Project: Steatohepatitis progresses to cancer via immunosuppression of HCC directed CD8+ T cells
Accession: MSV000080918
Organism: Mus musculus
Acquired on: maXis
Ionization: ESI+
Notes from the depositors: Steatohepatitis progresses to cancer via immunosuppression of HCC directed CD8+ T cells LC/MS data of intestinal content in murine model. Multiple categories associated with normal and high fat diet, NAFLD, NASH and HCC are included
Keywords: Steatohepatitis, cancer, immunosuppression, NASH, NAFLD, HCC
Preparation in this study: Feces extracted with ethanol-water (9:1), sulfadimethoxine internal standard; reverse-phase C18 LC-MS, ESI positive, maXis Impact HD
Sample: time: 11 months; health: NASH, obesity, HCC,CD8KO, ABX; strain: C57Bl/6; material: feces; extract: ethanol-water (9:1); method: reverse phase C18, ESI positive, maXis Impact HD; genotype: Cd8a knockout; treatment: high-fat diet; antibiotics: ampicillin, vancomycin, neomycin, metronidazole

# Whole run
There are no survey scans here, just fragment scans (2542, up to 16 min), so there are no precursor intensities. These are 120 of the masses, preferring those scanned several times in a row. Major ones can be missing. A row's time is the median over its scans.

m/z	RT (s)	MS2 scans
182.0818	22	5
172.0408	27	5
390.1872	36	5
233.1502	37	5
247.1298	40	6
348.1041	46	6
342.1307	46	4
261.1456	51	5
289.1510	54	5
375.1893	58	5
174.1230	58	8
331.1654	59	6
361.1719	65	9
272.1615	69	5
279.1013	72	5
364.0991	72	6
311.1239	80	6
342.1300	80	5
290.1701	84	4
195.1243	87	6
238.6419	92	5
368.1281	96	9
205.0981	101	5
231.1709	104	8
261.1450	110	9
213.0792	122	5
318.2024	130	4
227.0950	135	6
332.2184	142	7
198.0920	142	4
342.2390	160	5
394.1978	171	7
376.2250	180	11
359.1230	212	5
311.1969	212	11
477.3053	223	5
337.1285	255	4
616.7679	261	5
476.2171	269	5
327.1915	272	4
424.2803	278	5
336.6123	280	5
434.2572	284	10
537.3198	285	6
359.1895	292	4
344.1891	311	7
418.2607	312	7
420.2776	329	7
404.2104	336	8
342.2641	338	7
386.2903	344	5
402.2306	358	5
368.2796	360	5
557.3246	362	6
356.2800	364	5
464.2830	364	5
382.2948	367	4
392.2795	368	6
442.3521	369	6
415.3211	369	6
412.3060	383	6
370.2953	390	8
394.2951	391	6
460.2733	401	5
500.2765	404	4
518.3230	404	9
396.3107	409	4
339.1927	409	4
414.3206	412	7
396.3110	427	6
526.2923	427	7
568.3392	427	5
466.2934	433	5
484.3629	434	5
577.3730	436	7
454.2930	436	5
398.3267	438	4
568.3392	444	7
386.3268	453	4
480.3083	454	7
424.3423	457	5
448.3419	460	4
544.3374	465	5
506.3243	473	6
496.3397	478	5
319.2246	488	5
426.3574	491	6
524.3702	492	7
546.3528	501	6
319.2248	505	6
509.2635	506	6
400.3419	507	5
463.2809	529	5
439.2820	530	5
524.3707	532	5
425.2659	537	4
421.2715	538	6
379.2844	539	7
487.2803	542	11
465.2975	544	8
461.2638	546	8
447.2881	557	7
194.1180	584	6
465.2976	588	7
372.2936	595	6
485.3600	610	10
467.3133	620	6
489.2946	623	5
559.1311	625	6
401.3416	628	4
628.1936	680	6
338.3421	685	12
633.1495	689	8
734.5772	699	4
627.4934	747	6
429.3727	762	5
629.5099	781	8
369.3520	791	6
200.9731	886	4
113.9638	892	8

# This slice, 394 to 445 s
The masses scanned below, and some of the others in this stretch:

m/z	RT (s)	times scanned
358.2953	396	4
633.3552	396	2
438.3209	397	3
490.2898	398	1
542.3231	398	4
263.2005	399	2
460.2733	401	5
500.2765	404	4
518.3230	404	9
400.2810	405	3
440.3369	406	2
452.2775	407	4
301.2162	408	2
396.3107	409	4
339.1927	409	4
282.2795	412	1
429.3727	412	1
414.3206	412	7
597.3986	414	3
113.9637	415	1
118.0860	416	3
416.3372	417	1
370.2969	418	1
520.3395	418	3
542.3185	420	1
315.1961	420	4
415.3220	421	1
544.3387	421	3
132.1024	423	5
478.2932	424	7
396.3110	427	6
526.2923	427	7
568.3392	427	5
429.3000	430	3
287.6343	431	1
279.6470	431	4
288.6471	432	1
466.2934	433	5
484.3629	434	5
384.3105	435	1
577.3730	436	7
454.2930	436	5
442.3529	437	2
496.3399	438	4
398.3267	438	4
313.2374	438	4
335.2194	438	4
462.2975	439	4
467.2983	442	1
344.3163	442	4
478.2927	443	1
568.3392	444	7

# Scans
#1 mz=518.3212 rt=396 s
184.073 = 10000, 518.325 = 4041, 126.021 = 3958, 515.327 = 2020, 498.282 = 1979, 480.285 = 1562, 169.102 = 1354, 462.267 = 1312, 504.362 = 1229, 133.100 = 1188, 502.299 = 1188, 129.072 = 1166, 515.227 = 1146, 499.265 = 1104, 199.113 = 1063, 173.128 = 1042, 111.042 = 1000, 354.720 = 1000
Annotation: C26H49NO7P+; most likely C26H48NO7P as [M+H]+. No structure assigned. Confidence 0.74. Class: Glycerophospholipids. A better scan would help confirm this.
Assigned peaks:
- 111.042 C6H7O2+
- 133.100 C10H13+
- 169.102 C13H13+
- 184.073 C5H15NO4P+
- 199.113 C14H15O+
- 518.325 C26H49NO7P+ precursor

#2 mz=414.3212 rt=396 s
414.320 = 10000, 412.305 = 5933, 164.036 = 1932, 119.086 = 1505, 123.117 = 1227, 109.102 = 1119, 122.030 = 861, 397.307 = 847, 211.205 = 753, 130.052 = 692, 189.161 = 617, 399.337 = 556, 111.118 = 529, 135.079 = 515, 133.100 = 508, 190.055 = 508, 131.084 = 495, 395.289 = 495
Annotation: Best ion formula, uncertain: C23H44NO5+. This spectrum alone may not be enough to confirm it.

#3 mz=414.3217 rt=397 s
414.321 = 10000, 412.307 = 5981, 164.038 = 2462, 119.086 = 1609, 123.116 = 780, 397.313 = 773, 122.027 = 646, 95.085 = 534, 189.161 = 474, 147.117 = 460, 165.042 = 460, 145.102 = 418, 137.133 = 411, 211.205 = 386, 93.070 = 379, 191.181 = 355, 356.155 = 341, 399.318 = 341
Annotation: Best ion formula, uncertain: C23H44NO5+.

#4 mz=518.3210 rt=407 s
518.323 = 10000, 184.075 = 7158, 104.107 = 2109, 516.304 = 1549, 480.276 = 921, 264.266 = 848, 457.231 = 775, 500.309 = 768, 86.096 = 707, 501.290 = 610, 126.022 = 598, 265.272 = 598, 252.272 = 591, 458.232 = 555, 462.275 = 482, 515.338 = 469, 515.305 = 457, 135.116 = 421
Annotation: Level 3: LPC 18:3 | C26H48NO7P | [M+H]+.
Assigned peaks:
- 86.096 C5H12N+
- 104.107 C5H14NO+
- 135.116 C10H15+
- 264.266 C18H34N+
- 500.309 C26H47NO6P+ (loss of H2O)
- 518.323 C26H49NO7P+ precursor

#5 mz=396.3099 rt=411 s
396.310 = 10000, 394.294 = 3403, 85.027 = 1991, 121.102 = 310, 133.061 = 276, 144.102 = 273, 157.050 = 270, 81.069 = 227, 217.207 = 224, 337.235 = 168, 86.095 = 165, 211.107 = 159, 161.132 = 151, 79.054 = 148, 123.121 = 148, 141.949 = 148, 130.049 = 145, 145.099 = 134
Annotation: Fragments are those of a acylcarnitine. Mass fits CAR 16:2, C23H41NO4, as [M+H]+. The chain is known only by its carbons and double bonds.
Assigned peaks:
- 79.054 C6H7+
- 81.069 C6H9+
- 85.027 C4H5O2+
- 86.095 C5H12N+
- 121.102 C9H13+
- 130.049 C5H8NO3+
- 144.102 C7H14NO2+
- 157.050 C7H9O4+
- 161.132 C12H17+
- 337.235 C20H33O4+ (loss of C3H9N)
- 396.310 C23H42NO4+ precursor

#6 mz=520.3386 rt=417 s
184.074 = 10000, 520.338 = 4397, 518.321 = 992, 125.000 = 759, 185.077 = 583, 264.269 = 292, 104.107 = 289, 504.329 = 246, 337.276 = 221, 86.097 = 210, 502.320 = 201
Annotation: Fragments are those of a lysophosphatidylcholine. Mass fits LPC 18:2, C26H50NO7P, as [M+H]+.
Assigned peaks:
- 125.000 C2H6O4P+
- 520.338 C26H51NO7P+ precursor

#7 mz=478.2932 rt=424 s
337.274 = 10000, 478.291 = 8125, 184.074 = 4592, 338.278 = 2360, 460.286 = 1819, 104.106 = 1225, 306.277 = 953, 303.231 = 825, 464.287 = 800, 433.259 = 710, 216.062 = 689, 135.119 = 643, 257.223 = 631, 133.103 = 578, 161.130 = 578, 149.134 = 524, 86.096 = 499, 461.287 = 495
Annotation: Ion formula C23H45NO7P+; adduct and structure open. Confidence 1.00. Class: Glycerophospholipids.
Assigned peaks:
- 86.096 C5H12N+
- 104.106 C5H14NO+
- 216.062 C5H15NO6P+
- 303.231 C20H31O2+
- 306.277 C20H36NO+ (loss of C3H9O6P)
- 337.274 C21H37O3+ (loss of C2H8NO4P)
- 460.286 C23H43NO6P+ (loss of H2O)
- 478.291 C23H45NO7P+ precursor

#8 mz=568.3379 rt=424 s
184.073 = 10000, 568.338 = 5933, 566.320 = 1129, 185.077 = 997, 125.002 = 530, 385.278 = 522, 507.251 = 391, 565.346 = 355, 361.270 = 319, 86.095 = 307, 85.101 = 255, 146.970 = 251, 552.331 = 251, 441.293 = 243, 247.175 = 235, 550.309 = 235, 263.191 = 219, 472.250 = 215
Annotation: Ion formula C30H51NO7P+; adduct and structure open. Confidence 0.99. Class: Glycerophospholipids.
Assigned peaks:
- 184.073 C5H15NO4P+
- 568.338 C30H51NO7P+ precursor

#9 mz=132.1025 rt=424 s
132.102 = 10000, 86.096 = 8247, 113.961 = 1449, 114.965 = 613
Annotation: C6H14NO2+; most likely C6H13NO2 as [M+H]+. No structure assigned. Confidence 0.97. Class: Carboxylic acids and derivatives.
Assigned peaks:
- 86.096 C5H12N+ (loss of CH2O2)
- 132.102 C6H14NO2+ precursor

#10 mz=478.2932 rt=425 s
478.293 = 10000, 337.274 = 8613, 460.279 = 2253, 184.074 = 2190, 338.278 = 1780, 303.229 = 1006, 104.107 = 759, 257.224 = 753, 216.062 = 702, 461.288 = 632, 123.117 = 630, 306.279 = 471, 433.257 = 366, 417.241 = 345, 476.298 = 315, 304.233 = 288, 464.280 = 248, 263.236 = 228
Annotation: Ion formula C23H45NO7P+; adduct and structure open. Confidence 1.00. Class: Glycerophospholipids.
Assigned peaks:
- 104.107 C5H14NO+
- 123.117 C9H15+
- 216.062 C5H15NO6P+
- 257.224 C19H29+
- 303.229 C20H31O2+
- 306.279 C20H36NO+ (loss of C3H9O6P)
- 337.274 C21H37O3+ (loss of C2H8NO4P)
- 417.241 C21H38O6P+ (loss of C2H7NO)
- 460.279 C23H43NO6P+ (loss of H2O)
- 478.293 C23H45NO7P+ precursor

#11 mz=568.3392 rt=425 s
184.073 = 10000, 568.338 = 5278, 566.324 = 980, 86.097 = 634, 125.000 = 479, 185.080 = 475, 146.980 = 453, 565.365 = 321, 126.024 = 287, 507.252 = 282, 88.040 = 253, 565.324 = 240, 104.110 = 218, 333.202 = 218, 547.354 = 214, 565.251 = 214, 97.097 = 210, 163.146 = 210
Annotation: Ion formula C30H51NO7P+; adduct and structure open. Confidence 0.99. Class: Glycerophospholipids.
Assigned peaks:
- 86.097 C5H12N+
- 125.000 C2H6O4P+
- 184.073 C5H15NO4P+
- 185.080 C9H13O4+
- 568.338 C30H51NO7P+ precursor

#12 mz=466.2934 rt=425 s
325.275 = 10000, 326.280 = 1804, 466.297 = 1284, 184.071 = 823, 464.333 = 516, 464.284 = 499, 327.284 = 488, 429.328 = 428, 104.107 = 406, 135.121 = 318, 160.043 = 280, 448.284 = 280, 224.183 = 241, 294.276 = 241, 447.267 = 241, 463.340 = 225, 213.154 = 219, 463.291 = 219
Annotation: Ion formula C22H45NO7P+; adduct and structure open. Confidence 0.91. Class: Glycerophospholipids.
Assigned peaks:
- 104.107 C5H14NO+
- 325.275 C20H37O3+ (loss of C2H8NO4P)
- 466.297 C22H45NO7P+ precursor

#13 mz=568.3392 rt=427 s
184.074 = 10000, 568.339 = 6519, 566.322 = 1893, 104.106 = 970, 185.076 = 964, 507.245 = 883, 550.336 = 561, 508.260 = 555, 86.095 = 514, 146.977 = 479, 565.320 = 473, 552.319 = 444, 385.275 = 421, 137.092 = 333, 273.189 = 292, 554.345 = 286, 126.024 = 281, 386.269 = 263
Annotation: Ion formula C30H51NO7P+; adduct and structure open. Confidence 0.99. Class: Glycerophospholipids.
Assigned peaks:
- 86.095 C5H12N+
- 104.106 C5H14NO+
- 568.339 C30H51NO7P+ precursor

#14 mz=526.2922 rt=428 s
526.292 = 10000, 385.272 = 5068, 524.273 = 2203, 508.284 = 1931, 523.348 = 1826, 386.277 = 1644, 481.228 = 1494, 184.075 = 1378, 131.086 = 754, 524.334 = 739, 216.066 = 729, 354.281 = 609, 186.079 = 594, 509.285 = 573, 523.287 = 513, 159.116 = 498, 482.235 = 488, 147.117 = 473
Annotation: Ion formula C27H45NO7P+; adduct and structure open. Confidence 1.00. Class: Glycerophospholipids.
Assigned peaks:
- 131.086 C10H11+
- 147.117 C11H15+
- 159.116 C12H15+
- 216.066 C12H10NO3+
- 354.281 C24H36NO+ (loss of C3H9O6P)
- 385.272 C25H37O3+ (loss of C2H8NO4P)
- 482.235 C24H37NO7P+ (loss of C3H8)
- 508.284 C27H43NO6P+ (loss of H2O)
- 526.292 C27H45NO7P+ precursor

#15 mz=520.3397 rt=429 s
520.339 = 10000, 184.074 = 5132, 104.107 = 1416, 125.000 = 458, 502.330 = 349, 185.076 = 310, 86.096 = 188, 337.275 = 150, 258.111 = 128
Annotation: LPC 18:2, C26H50NO7P, [M+H]+; lysophosphatidylcholine by its class-specific fragments.
Assigned peaks:
- 104.107 C5H14NO+
- 125.000 C2H6O4P+
- 502.330 C26H49NO6P+ (loss of H2O)
- 520.339 C26H51NO7P+ precursor

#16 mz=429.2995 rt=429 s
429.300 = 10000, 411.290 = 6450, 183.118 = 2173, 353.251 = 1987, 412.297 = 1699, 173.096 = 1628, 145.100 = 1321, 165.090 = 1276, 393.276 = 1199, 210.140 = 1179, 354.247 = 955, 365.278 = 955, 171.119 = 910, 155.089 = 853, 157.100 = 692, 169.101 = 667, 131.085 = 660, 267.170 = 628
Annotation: Ion formula C27H41O4+; adduct and structure open. Confidence 0.98.
Assigned peaks:
- 131.085 C10H11+
- 145.100 C11H13+
- 157.100 C12H13+
- 165.090 C10H13O2+
- 169.101 C13H13+
- 173.096 C12H13O+
- 183.118 C14H15+
- 353.251 C24H33O2+ (loss of C3H8O2)
- 393.276 C27H37O2+ (loss of 2 H2O)
- 411.290 C27H39O3+ (loss of H2O)
- 429.300 C27H41O4+ precursor

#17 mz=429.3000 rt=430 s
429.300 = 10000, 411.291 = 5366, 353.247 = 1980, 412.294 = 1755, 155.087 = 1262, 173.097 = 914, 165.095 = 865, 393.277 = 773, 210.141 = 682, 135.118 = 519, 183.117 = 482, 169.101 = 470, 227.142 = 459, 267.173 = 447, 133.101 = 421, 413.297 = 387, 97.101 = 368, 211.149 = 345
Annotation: Ion formula C27H41O4+; adduct and structure open. Confidence 1.00. Class: Steroids and steroid derivatives.
Assigned peaks:
- 97.101 C7H13+
- 133.101 C10H13+
- 135.118 C10H15+
- 155.087 C12H11+
- 169.101 C13H13+
- 173.097 C12H13O+
- 183.117 C14H15+
- 211.149 C16H19+
- 227.142 C16H19O+
- 267.173 C19H23O+ (loss of C8H18O3)
- 353.247 C24H33O2+ (loss of C3H8O2)
- 393.277 C27H37O2+ (loss of 2 H2O)
- 411.291 C27H39O3+ (loss of H2O)
- 429.300 C27H41O4+ precursor

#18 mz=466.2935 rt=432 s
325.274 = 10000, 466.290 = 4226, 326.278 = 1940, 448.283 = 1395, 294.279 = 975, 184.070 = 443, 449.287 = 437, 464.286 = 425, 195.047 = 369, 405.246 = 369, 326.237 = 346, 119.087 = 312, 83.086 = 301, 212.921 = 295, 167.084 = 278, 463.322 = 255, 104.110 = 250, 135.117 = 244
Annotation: Lipid: LPE 17:1 (C22H44NO7P, [M+H]+).
Assigned peaks:
- 294.279 C19H36NO+ (loss of C3H9O6P)
- 325.274 C20H37O3+ (loss of C2H8NO4P)
- 448.283 C22H43NO6P+ (loss of H2O)
- 466.290 C22H45NO7P+ precursor

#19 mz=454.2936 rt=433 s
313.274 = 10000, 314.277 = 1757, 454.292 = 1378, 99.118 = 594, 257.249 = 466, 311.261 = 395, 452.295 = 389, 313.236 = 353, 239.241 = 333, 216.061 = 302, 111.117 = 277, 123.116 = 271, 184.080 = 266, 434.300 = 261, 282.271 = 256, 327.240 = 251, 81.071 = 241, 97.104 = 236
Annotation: [M+H]+ of LPE 16:0, C21H44NO7P (rule-based lipid annotation).
Assigned peaks:
- 99.118 C7H15+
- 257.249 C16H33O2+ (loss of C5H12NO5P)
- 313.274 C19H37O3+ (loss of C2H8NO4P)
- 454.292 C21H45NO7P+ precursor

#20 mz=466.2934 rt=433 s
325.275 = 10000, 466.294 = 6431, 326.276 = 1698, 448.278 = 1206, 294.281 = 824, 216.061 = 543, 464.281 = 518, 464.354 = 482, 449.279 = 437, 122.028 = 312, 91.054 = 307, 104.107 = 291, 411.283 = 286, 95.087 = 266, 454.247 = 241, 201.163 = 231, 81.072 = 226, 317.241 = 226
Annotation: Level 3: LPE 17:1 | C22H44NO7P | [M+H]+.
Assigned peaks:
- 216.061 C5H15NO6P+
- 294.281 C19H36NO+ (loss of C3H9O6P)
- 325.275 C20H37O3+ (loss of C2H8NO4P)
- 448.278 C22H43NO6P+ (loss of H2O)
- 466.294 C22H45NO7P+ precursor

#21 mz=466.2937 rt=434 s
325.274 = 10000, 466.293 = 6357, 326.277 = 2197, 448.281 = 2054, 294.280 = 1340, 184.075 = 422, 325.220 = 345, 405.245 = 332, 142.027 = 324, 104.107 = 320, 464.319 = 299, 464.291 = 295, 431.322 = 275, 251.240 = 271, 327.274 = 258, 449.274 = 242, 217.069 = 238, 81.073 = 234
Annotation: Fragments are those of a lysophosphatidylethanolamine. Mass fits LPE 17:1, C22H44NO7P, as [M+H]+.
Assigned peaks:
- 294.280 C19H36NO+ (loss of C3H9O6P)
- 325.274 C20H37O3+ (loss of C2H8NO4P)
- 448.281 C22H43NO6P+ (loss of H2O)

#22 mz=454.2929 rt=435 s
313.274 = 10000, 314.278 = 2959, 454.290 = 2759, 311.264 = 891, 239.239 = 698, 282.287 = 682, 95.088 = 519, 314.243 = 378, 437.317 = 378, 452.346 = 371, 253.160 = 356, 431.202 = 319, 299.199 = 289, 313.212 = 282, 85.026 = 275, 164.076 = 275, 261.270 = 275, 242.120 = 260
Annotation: Level 3: LPE 16:0 | C21H44NO7P | [M+H]+.
Assigned peaks:
- 239.239 C16H31O+
- 313.274 C19H37O3+ (loss of C2H8NO4P)
- 454.290 C21H45NO7P+ precursor

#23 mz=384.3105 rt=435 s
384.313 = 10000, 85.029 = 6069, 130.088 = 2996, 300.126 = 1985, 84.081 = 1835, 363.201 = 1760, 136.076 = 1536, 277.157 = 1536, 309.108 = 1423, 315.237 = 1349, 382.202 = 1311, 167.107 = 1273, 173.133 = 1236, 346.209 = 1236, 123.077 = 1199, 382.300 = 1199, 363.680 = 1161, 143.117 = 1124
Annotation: Lipid: CAR 15:1 (C22H41NO4, [M+H]+).
Assigned peaks:
- 84.081 C5H10N+
- 85.029 C4H5O2+
- 130.088 C6H12NO2+
- 136.076 C8H10NO+
- 167.107 C10H15O2+
- 173.133 C13H17+
- 384.313 C22H42NO4+ precursor

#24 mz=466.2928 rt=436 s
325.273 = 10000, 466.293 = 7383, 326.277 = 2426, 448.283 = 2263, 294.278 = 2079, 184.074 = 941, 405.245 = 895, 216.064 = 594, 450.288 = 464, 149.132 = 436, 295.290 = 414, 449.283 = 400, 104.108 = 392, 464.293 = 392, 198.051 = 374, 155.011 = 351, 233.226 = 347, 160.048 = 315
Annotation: Ion formula C22H45NO7P+; adduct and structure open. Confidence 1.00. Class: Glycerophospholipids.
Assigned peaks:
- 149.132 C11H17+
- 294.278 C19H36NO+ (loss of C3H9O6P)
- 325.273 C20H37O3+ (loss of C2H8NO4P)
- 448.283 C22H43NO6P+ (loss of H2O)
- 466.293 C22H45NO7P+ precursor

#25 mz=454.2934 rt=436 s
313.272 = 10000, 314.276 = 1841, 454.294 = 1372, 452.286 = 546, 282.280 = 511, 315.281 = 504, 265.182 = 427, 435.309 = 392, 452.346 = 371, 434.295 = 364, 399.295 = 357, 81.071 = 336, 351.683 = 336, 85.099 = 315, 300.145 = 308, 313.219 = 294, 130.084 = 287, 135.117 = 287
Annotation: Lipid: LPE 16:0 (C21H44NO7P, [M+H]+). Branching and the place of the chain on the backbone are not determined.
Assigned peaks:
- 282.280 C18H36NO+ (loss of C3H9O6P)
- 313.272 C19H37O3+ (loss of C2H8NO4P)
- 454.294 C21H45NO7P+ precursor

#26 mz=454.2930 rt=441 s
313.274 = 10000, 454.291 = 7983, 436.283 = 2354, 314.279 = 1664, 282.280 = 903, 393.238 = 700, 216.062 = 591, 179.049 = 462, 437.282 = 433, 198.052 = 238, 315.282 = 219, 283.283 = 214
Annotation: lysophosphatidylethanolamine; LPE 16:0; C21H44NO7P; [M+H]+. The spectrum gives chain length, not branching or attachment site.
Assigned peaks:
- 216.062 C5H15NO6P+
- 282.280 C18H36NO+ (loss of C3H9O6P)
- 313.274 C19H37O3+ (loss of C2H8NO4P)
- 393.238 C19H38O6P+ (loss of C2H7NO)
- 436.283 C21H43NO6P+ (loss of H2O)
- 454.291 C21H45NO7P+ precursor

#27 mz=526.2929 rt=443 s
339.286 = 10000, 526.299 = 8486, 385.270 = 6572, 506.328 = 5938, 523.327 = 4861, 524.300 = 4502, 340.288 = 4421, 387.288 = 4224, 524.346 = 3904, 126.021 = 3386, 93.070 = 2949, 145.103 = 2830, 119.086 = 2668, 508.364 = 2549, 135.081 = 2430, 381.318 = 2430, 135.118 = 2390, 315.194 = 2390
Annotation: Precursor ion composition C27H45NO7P+; no structure assigned.
Assigned peaks:
- 93.070 C7H9+
- 119.086 C9H11+
- 135.081 C9H11O+
- 135.118 C10H15+
- 145.103 C11H13+
- 339.286 C21H39O3+ (loss of C6H6NO4P)
- 387.288 C25H39O3+ (loss of C2H6NO4P)

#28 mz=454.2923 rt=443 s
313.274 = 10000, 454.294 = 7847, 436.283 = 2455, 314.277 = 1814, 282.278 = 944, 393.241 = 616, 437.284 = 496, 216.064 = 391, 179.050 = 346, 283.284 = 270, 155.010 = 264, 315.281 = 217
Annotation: LPE 16:0, C21H44NO7P, [M+H]+; lysophosphatidylethanolamine by its class-specific fragments.
Assigned peaks:
- 282.278 C18H36NO+ (loss of C3H9O6P)
- 313.274 C19H37O3+ (loss of C2H8NO4P)
- 393.241 C19H38O6P+ (loss of C2H7NO)
- 436.283 C21H43NO6P+ (loss of H2O)
- 454.294 C21H45NO7P+ precursor

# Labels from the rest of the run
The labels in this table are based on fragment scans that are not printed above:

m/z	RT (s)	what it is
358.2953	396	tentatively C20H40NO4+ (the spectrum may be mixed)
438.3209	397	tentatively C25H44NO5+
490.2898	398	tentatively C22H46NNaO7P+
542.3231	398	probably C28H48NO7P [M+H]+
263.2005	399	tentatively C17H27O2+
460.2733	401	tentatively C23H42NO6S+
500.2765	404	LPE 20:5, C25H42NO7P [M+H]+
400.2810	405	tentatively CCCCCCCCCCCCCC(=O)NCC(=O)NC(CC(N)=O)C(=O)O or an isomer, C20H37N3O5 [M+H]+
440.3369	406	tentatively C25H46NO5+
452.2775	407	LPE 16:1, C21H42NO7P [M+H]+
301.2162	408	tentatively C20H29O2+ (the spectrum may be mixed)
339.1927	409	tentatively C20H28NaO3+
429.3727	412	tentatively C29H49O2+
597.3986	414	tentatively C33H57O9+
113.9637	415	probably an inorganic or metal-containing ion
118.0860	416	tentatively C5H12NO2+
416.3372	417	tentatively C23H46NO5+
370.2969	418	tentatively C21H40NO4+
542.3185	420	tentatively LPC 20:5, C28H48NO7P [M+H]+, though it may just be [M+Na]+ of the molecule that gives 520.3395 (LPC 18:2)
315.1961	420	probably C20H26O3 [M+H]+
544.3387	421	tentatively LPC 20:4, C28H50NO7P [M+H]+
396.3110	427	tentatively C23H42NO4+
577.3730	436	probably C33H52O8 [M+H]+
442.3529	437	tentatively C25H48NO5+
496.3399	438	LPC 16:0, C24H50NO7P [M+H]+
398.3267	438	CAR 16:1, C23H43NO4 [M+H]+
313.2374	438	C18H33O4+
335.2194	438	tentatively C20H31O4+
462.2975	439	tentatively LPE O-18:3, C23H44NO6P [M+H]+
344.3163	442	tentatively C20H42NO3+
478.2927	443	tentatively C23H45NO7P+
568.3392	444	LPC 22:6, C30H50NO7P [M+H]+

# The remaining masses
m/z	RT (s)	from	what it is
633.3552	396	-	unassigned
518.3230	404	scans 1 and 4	LPC 18:3, C26H48NO7P [M+H]+
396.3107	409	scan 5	CAR 16:2, C23H41NO4 [M+H]+
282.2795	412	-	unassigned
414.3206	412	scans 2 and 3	tentatively C23H44NO5+
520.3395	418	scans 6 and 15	LPC 18:2, C26H50NO7P [M+H]+
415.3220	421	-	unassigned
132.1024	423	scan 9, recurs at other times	probably C6H13NO2 [M+H]+ (perhaps background, or a peak's tail)
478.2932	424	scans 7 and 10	C23H45NO7P+
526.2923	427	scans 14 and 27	C27H45NO7P+
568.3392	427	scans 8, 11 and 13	C30H51NO7P+
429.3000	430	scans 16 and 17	C27H41O4+
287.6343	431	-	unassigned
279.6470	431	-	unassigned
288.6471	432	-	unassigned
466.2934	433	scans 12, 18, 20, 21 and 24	LPE 17:1, C22H44NO7P [M+H]+
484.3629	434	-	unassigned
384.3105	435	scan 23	CAR 15:1, C22H41NO4 [M+H]+
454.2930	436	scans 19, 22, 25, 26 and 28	LPE 16:0, C21H44NO7P [M+H]+
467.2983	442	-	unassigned